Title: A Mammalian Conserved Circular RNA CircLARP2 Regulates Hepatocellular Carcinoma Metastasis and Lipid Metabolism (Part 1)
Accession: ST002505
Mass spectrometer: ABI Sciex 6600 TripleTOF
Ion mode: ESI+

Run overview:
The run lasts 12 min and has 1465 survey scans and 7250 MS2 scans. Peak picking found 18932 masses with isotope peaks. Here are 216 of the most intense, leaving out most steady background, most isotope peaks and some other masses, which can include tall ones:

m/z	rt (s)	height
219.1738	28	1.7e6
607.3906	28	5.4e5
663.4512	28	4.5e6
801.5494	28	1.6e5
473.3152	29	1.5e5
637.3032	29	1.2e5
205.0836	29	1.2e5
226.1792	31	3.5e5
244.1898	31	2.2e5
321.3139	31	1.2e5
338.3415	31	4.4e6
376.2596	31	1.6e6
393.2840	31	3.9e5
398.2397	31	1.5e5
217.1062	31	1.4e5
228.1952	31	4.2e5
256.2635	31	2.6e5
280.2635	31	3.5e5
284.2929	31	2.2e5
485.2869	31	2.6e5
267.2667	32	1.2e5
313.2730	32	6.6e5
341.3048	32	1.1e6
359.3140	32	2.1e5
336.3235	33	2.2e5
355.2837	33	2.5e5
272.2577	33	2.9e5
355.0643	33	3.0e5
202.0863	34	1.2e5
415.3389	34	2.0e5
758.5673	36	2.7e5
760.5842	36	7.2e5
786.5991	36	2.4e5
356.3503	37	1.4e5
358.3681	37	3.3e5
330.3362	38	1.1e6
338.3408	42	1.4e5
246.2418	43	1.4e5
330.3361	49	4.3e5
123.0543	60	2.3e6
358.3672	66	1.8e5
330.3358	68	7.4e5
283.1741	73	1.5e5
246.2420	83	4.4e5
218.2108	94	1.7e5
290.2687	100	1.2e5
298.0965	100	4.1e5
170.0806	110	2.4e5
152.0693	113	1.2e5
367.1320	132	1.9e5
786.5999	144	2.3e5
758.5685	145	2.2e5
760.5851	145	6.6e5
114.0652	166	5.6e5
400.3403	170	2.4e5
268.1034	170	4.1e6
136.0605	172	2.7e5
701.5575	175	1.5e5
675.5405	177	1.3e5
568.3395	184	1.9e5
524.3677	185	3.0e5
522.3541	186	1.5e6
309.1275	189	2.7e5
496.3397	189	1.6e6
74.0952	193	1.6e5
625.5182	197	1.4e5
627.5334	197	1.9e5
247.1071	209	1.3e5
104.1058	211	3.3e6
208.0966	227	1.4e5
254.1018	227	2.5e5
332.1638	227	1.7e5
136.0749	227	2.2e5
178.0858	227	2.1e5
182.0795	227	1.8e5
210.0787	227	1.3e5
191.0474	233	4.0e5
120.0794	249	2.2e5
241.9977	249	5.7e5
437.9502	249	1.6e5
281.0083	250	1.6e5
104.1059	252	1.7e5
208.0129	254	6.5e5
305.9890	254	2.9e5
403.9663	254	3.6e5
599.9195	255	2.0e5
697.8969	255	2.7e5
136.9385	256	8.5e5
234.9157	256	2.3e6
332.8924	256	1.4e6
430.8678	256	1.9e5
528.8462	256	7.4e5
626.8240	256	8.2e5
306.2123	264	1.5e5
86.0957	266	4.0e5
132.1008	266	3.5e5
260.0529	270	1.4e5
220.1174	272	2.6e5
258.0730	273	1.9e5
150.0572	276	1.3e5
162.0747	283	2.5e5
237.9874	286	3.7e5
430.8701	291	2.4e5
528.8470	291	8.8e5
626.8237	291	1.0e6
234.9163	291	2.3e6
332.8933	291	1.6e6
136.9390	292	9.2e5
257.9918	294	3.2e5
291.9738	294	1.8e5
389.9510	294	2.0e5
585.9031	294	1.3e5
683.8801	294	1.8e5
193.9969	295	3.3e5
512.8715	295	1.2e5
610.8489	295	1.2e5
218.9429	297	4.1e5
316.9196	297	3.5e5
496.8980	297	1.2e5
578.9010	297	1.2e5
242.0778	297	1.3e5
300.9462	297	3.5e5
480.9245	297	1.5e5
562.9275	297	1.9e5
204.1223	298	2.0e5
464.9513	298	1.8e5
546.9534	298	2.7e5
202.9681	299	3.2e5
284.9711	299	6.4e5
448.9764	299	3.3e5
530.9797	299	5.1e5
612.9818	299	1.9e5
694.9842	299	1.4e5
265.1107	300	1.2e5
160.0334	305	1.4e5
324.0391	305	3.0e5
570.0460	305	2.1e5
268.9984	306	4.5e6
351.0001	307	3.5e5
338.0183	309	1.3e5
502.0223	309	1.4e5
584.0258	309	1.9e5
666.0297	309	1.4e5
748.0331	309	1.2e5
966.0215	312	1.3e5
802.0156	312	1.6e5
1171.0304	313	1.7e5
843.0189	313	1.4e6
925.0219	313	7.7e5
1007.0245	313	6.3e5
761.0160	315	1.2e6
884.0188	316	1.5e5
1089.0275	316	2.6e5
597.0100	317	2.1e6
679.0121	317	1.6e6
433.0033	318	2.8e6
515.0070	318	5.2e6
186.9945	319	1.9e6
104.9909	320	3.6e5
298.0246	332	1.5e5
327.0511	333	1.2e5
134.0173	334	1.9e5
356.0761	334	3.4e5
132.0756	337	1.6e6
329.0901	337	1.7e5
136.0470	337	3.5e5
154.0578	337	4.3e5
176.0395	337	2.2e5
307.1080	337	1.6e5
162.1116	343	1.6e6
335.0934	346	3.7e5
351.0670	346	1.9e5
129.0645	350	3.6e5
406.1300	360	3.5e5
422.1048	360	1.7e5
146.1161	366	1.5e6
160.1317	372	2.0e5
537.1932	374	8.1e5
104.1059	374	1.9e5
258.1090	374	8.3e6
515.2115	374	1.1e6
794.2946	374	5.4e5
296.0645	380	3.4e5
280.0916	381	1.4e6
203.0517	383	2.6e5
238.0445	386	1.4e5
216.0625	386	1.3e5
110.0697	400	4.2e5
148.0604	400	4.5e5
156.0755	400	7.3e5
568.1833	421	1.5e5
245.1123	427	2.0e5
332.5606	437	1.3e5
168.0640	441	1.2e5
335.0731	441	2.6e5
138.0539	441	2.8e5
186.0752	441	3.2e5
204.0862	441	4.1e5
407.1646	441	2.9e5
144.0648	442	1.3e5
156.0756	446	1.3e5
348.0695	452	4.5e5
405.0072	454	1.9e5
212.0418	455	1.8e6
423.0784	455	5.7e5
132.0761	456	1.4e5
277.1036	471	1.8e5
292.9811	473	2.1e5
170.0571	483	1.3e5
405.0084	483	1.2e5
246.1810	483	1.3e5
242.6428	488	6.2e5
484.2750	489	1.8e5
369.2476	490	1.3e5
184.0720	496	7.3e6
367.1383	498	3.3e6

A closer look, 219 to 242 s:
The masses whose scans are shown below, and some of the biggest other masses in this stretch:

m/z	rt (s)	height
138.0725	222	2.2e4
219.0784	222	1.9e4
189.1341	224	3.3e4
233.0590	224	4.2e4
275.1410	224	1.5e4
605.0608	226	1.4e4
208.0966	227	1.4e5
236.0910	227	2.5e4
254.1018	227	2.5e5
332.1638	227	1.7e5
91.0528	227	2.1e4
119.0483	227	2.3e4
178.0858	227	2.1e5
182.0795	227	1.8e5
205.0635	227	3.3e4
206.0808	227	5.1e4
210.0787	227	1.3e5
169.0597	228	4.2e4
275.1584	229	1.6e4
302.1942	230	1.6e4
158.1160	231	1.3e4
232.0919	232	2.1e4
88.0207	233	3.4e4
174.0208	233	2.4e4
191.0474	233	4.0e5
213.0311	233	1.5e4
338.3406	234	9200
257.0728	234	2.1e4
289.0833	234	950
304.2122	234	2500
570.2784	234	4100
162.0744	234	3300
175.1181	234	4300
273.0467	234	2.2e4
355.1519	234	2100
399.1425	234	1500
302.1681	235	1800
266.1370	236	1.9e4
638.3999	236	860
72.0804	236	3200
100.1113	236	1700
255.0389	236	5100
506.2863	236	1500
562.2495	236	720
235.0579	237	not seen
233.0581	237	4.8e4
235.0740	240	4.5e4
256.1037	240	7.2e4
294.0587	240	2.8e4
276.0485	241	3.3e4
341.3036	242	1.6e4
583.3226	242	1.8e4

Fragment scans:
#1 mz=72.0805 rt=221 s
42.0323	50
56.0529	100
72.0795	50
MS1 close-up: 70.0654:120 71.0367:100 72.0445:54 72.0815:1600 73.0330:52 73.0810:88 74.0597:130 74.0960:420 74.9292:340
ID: Ion formula C4H10N+; adduct and structure open. A better scan would help confirm this.

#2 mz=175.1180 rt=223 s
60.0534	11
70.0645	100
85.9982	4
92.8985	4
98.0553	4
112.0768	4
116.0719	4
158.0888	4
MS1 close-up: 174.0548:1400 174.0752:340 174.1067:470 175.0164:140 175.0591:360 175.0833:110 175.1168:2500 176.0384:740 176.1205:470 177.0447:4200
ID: [M+H]+ of C6H14N4O2; a weak lead is Arginine, NC(N)=NCCCC(N)C(=O)O or something close to it. (p = 0.55). Class: Carboxylic acids and derivatives.
Fragment ions:
  70.0645 = C4H8N+
Candidates for C6H14N4O2 [M+H]+, with the chance of each:
  Arginine, NC(N)=NCCCC(N)C(=O)O 0.44
  other 0.56

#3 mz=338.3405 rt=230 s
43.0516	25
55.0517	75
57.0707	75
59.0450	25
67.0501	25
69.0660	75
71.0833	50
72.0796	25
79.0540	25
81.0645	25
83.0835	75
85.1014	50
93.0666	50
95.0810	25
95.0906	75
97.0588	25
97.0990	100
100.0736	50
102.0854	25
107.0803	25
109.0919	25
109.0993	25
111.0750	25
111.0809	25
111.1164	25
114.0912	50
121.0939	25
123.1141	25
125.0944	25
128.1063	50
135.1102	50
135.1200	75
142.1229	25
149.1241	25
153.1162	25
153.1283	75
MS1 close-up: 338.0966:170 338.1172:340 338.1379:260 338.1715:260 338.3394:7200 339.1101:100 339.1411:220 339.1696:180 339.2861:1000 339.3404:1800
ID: Ion formula C22H44NO+; adduct and structure open. Much of the strong signal is not assigned to this ion.

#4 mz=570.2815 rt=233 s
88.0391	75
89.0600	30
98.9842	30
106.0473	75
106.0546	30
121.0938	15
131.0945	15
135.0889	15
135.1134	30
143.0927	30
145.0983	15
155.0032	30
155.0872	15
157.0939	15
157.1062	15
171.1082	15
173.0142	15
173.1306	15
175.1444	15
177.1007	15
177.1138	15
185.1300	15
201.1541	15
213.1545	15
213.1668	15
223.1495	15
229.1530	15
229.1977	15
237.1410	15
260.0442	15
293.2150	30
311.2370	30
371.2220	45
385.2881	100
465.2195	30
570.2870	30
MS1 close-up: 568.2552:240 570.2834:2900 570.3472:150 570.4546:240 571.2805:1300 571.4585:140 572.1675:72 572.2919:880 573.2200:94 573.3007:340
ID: Tentatively the lipid LPS 22:6 (C28H44NO9P, [M+H]+). A better scan would help confirm this. (p = 0.69).
Fragment ions:
  570.2870 = precursor
  385.2881 = C22H42O3P+
  311.2370 = C22H31O+
  223.1495 = C17H19+
  173.1306 = C13H17+
  98.9842 = H4O4P+
  89.0600 = C4H9O2+
  88.0391 = C3H6NO2+

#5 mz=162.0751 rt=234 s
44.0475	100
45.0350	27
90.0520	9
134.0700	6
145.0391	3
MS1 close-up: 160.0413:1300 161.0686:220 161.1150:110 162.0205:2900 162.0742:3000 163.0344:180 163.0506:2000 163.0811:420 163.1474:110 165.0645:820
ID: Ion formula probably C6H12NO4+. Another ion of the same compound would help confirm this. Much of the strong signal is not assigned to this ion.

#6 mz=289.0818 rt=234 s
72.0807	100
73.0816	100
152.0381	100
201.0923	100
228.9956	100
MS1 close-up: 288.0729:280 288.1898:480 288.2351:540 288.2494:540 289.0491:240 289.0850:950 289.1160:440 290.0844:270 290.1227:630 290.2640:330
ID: Ion formula probably C11H17N2O5S+. Another ion of the same compound would help confirm this. (p = 0.51).
Fragment ions:
  201.0923 = C10H17O2S+ loss of CN2O3
  152.0381 = C4H10NO3S+
  72.0807 = C4H10N+

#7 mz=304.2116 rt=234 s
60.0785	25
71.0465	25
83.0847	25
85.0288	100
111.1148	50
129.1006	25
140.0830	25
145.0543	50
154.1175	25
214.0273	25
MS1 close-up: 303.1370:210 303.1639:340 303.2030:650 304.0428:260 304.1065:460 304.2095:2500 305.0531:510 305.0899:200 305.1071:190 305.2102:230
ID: Low-mass fragments fit 85.0288 C4H5O2+, 83.0847 C6H11+.

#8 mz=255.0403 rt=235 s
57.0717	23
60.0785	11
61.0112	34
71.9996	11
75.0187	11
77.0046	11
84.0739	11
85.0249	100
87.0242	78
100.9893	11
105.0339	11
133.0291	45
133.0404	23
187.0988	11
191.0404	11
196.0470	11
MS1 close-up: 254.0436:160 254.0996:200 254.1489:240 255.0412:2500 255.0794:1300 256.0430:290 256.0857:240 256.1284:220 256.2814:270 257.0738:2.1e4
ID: Ion formula C8H12N2NaO4S+; adduct and structure open. (p = 0.91). Class: Carboxylic acids and derivatives. Another ion of the same compound would help confirm this.
Fragment ions:
  133.0404 = C7H5N2O+
  133.0291 = C8H5O2+
  105.0339 = C7H5O+
  85.0249 = C2H6NaO2+
  77.0046 = C2H5OS+
  61.0112 = C2H5S+

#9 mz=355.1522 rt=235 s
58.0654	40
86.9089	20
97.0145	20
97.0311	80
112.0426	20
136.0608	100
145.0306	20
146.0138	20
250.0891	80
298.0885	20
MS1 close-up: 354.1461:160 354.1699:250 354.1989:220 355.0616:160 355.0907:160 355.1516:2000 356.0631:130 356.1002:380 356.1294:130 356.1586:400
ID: C14H23N6O3S+; most likely C14H23N6O3S as [M]+. No structure assigned. (p = 0.94). Class: 5'-deoxyribonucleosides.
Fragment ions:
  145.0306 = C6H9O2S+
  136.0608 = C5H6N5+
  58.0654 = C3H8N+
Candidates for C14H23N6O3S [M]+, with the chance of each:
  S-Adenosylmethioninamine, C[S+](CCCN)CC1OC(n2cnc3c(N)ncnc32)C(O)C1O 0.62
  other 0.38

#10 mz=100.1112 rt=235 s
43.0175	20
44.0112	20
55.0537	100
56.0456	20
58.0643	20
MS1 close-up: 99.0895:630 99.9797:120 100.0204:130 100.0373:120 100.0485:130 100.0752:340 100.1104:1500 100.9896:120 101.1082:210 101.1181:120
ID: C6H14N+; most likely C6H13N as [M+H]+. No structure assigned. (p = 0.77).
Fragment ions:
  58.0643 = C3H8N+ loss of C3H6
  55.0537 = C4H7+ loss of C2H7N
Candidates for C6H13N [M+H]+, with the chance of each:
  Hexamethyleneimine, C1CCCNCC1 0.34
  2-ethyl-3-methylcyclopropan-1-amine, CCC1C(C)C1N 0.03
  other 0.63

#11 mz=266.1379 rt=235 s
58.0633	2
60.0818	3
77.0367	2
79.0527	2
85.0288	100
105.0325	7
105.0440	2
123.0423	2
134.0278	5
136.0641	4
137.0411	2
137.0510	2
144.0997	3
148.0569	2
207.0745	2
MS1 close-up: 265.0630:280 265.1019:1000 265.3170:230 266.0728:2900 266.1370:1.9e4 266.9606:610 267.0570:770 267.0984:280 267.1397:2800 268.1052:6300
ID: Candidate ion formulas, none certain: C14H20NO4+, score 0.72. Assuming C14H20NO4+: peaks explained: 105.0325 C7H5O+, 85.0288 C4H5O2+. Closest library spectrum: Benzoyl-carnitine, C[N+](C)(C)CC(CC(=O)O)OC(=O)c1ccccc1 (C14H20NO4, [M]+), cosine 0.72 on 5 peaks; too weak to name it.

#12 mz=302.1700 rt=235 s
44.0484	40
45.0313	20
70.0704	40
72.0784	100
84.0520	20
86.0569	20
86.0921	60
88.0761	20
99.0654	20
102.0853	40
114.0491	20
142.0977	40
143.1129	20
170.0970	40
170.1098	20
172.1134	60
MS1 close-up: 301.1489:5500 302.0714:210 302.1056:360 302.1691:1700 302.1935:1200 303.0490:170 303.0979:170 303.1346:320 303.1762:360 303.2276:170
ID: Ion formula probably C13H24N3O5+. Another ion of the same compound would help confirm this. The spectrum may be mixed.

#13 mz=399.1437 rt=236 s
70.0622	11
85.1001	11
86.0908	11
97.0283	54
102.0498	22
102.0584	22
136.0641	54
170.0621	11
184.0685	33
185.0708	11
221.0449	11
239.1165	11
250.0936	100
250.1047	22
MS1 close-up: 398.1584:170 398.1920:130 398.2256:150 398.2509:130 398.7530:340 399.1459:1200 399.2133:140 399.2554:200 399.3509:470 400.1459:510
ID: Low-mass fragments fit 85.1001 C6H13+. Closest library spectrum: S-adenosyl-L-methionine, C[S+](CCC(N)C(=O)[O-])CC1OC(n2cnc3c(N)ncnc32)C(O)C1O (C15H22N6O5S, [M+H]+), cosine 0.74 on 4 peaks; too weak to name it. The spectrum may be mixed.

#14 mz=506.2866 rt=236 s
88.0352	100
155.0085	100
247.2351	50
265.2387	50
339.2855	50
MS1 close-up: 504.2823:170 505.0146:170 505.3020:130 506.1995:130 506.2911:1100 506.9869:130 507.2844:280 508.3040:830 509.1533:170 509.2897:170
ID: Ion formula probably C24H45NO8P+.

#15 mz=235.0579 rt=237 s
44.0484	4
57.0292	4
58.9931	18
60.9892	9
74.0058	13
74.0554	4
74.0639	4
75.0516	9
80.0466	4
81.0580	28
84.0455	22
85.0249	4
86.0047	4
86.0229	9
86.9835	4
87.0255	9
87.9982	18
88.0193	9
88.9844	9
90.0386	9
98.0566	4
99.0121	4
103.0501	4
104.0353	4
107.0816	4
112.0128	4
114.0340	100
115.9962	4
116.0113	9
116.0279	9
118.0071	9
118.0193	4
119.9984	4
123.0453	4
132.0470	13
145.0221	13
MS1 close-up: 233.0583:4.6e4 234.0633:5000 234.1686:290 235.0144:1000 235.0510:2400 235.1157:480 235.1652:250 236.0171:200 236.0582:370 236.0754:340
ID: Low-mass fragments fit 86.0229 C3H4NO2+.

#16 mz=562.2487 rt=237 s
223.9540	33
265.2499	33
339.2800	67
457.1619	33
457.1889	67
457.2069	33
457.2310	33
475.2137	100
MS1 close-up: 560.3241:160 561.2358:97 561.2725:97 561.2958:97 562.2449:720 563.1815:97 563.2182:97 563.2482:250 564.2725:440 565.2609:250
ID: Ion formula probably C24H46KNO9P+. Another ion of the same compound would help confirm this.

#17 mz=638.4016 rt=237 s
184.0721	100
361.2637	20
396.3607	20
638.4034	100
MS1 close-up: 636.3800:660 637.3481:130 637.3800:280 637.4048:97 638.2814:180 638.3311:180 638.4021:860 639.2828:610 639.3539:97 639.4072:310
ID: Ion formula probably C31H61NO10P+. (p = 0.51).
Fragment ions:
  638.4034 = precursor
  396.3607 = C28H46N+
  184.0721 = C5H15NO4P+

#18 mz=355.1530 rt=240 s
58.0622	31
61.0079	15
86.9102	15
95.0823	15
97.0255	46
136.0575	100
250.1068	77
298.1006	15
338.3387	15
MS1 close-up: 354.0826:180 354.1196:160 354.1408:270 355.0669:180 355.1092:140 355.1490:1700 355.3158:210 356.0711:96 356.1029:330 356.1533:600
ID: Ion formula probably C14H23N6O3S+. (p = 0.72). Class: 5'-deoxyribonucleosides.
Fragment ions:
  250.1068 = C14H12N5+

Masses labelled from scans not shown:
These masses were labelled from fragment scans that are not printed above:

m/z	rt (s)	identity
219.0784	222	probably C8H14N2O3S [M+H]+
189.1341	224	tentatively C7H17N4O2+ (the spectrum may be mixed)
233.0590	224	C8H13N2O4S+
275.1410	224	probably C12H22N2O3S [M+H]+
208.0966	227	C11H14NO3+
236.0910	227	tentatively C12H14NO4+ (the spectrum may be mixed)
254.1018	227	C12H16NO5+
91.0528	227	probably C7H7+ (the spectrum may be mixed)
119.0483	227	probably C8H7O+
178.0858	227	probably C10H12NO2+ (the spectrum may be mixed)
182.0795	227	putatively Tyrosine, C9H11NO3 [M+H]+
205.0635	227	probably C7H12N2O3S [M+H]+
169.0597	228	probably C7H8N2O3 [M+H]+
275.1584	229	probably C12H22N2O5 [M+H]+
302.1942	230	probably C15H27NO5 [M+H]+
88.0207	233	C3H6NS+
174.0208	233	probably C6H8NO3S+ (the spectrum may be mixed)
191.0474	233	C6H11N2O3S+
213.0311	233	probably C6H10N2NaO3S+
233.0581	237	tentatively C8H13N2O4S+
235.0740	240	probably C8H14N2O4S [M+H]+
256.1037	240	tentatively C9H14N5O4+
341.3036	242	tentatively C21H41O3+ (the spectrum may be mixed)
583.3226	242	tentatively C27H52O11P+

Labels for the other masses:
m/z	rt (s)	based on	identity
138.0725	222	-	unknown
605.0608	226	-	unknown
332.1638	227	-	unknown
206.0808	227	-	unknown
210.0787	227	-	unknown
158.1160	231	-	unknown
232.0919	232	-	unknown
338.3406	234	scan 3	probably C22H44NO+ (the spectrum may be mixed)
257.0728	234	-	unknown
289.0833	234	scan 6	tentatively C11H17N2O5S+
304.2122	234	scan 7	unknown
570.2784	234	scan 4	tentatively LPS 22:6, C28H44NO9P [M+H]+
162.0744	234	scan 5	tentatively C6H12NO4+ (the spectrum may be mixed)
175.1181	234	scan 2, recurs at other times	tentatively Arginine or an isomer, C6H14N4O2 [M+H]+ (perhaps background, or a peak's tail)
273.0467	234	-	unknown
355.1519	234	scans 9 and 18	probably C14H23N6O3S [M]+
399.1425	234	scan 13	unknown
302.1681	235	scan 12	tentatively C13H24N3O5+ (the spectrum may be mixed)
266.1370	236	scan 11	unknown
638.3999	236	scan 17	tentatively C31H61NO10P+
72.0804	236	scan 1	probably C4H10N+
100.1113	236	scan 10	probably C6H13N [M+H]+
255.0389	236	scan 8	probably C8H12N2NaO4S+
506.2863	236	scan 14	tentatively C24H45NO8P+
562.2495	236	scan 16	tentatively C24H46KNO9P+
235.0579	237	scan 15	unknown
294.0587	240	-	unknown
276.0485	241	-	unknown